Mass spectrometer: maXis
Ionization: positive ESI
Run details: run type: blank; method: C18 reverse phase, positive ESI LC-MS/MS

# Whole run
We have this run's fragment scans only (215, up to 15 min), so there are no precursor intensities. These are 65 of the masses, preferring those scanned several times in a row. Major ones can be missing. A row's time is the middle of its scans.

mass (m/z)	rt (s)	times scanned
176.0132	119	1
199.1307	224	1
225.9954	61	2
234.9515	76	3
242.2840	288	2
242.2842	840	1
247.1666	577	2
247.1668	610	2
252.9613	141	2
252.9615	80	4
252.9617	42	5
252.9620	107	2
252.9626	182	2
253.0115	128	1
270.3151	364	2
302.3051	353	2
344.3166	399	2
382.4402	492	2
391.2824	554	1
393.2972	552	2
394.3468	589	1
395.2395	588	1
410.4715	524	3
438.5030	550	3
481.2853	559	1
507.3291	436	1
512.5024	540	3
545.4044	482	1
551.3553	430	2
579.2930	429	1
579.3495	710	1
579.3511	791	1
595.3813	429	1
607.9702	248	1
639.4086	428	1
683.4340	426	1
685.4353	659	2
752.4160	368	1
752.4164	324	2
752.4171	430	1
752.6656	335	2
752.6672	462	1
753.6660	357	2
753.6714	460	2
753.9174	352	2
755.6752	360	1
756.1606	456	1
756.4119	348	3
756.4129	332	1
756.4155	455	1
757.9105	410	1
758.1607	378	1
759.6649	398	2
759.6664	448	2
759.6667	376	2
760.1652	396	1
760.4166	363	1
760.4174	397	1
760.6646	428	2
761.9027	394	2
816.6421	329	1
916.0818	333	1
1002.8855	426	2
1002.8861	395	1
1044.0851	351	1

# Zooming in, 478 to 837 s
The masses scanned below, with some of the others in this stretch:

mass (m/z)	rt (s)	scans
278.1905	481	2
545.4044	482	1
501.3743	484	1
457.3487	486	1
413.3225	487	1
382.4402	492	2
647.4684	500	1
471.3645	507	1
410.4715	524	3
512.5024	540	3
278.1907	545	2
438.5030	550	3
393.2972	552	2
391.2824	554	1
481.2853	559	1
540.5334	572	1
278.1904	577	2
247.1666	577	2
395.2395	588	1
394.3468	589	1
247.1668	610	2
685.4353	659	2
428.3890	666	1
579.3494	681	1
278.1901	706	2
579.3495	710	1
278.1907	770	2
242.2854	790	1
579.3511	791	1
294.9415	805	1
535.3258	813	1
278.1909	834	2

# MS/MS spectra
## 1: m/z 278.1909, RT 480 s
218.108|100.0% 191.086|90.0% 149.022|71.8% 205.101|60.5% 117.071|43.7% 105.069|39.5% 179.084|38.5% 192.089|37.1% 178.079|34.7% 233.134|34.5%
Ion formula C20H24N+; adduct and structure open. This scan alone may not settle the call.

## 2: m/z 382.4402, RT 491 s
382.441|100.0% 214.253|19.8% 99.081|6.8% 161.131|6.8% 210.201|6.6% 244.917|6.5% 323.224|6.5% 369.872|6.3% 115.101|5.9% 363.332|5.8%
Best ion formula, uncertain: C26H56N+. This scan alone may not settle the call.

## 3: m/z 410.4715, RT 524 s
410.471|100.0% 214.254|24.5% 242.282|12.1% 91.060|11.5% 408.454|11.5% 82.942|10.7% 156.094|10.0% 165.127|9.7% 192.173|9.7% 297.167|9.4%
Best ion formula, uncertain: C28H60N+. This scan alone may not settle the call.

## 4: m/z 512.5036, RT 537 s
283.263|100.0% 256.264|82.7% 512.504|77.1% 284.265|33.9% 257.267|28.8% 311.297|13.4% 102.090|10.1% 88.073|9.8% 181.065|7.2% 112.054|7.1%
Ion formula C32H66NO3+; adduct and structure open. This scan alone may not settle the call.

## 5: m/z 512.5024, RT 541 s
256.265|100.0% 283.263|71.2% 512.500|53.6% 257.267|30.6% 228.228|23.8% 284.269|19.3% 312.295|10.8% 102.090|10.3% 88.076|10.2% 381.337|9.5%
Best ion formula, uncertain: C32H66NO3+. This scan alone may not settle the call.

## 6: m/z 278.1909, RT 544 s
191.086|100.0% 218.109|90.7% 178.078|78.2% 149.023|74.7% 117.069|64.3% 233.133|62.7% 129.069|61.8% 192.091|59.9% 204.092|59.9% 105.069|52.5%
Ion formula C20H24N+; adduct and structure open. This scan alone may not settle the call.

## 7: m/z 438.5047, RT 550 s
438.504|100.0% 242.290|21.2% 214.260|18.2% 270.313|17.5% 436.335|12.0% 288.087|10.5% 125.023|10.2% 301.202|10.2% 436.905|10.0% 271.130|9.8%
Best ion formula, uncertain: C30H64N+. This scan alone may not settle the call.

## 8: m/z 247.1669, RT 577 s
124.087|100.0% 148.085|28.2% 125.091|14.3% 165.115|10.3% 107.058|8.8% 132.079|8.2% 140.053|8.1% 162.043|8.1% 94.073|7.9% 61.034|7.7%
Best ion formula, uncertain: C12H19N6+. This scan alone may not settle the call. Confidence 0.89.
Assigned peaks:
  124.087 C6H10N3+ (loss of C6H9N3)

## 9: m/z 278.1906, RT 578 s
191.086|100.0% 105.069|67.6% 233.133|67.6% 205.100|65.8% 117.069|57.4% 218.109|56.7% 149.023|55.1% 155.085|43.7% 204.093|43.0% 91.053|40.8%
Ion formula C20H24N+; adduct and structure open. Confidence 1.00.
Assigned peaks:
  105.069 C8H9+ (loss of C12H15N)
  117.069 C9H9+ (loss of C11H15N)
  155.085 C12H11+ (loss of C8H13N)
  204.093 C16H12+•
  205.100 C16H13+ (loss of C4H11N)
  218.109 C17H14+•
  233.133 C18H17+ (loss of C2H7N)

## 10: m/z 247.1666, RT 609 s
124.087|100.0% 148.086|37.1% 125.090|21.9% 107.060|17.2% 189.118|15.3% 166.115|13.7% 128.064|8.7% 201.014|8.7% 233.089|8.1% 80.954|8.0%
Ion formula C12H19N6+; adduct and structure open. This scan alone may not settle the call. Confidence 0.95.
Assigned peaks:
  107.060 C6H7N2+ (loss of C6H12N4)
  124.087 C6H10N3+ (loss of C6H9N3)
  148.086 C8H10N3+ (loss of C4H9N3)

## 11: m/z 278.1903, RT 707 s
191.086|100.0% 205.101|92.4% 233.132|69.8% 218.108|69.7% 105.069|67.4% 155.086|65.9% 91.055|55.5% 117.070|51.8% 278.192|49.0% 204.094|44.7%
Ion formula C20H24N+; adduct and structure open. Confidence 1.00. Class: Dibenzocycloheptenes.
Assigned peaks:
  91.055 C7H7+ (loss of C13H17N)
  105.069 C8H9+ (loss of C12H15N)
  117.070 C9H9+ (loss of C11H15N)
  155.086 C12H11+ (loss of C8H13N)
  204.094 C16H12+•
  205.101 C16H13+ (loss of C4H11N)
  218.108 C17H14+•
  233.132 C18H17+ (loss of C2H7N)
  278.192 C20H24N+ precursor

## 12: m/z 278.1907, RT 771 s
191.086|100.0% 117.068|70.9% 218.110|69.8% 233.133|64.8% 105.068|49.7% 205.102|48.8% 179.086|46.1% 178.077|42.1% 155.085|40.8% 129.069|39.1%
Ion formula C20H24N+; adduct and structure open. Confidence 1.00. Class: Dibenzocycloheptenes.
Assigned peaks:
  129.069 C10H9+ (loss of C10H15N)
  155.085 C12H11+ (loss of C8H13N)
  178.077 C14H10+•
  179.086 C14H11+ (loss of C6H13N)
  205.102 C16H13+ (loss of C4H11N)
  233.133 C18H17+ (loss of C2H7N)

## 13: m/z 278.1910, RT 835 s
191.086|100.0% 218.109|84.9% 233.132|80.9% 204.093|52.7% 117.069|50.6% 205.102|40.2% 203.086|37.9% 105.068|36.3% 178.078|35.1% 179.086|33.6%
Ion formula C20H24N+; adduct and structure open. This scan alone may not settle the call. Confidence 0.92.
Assigned peaks:
  178.078 C14H10+•
  179.086 C14H11+ (loss of C6H13N)
  204.093 C16H12+•
  205.102 C16H13+ (loss of C4H11N)
  218.109 C17H14+•
  233.132 C18H17+ (loss of C2H7N)

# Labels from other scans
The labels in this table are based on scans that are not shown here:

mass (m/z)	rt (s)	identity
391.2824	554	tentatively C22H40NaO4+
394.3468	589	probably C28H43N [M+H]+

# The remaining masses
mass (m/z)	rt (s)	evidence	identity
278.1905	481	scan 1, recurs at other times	probably C20H24N+ (perhaps background, or a peak's tail)
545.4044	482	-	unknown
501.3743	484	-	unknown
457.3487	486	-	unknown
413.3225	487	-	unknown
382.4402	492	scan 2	tentatively C26H56N+
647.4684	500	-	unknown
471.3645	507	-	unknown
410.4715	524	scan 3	tentatively C28H60N+
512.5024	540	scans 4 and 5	probably C32H66NO3+
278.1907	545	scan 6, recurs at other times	probably C20H24N+ (perhaps background, or a peak's tail)
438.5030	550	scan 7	tentatively C30H64N+
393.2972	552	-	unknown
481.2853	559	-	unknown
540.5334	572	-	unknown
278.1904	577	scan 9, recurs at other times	C20H24N+ (perhaps background, or a peak's tail)
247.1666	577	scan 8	tentatively C12H19N6+
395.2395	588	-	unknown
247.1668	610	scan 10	probably C12H19N6+
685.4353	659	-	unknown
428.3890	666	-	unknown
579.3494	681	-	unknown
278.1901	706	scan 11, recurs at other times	C20H24N+ (perhaps background, or a peak's tail)
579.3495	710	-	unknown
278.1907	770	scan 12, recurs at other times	C20H24N+ (perhaps background, or a peak's tail)
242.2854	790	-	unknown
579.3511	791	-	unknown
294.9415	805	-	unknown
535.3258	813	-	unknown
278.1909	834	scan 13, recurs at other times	probably C20H24N+ (perhaps background, or a peak's tail)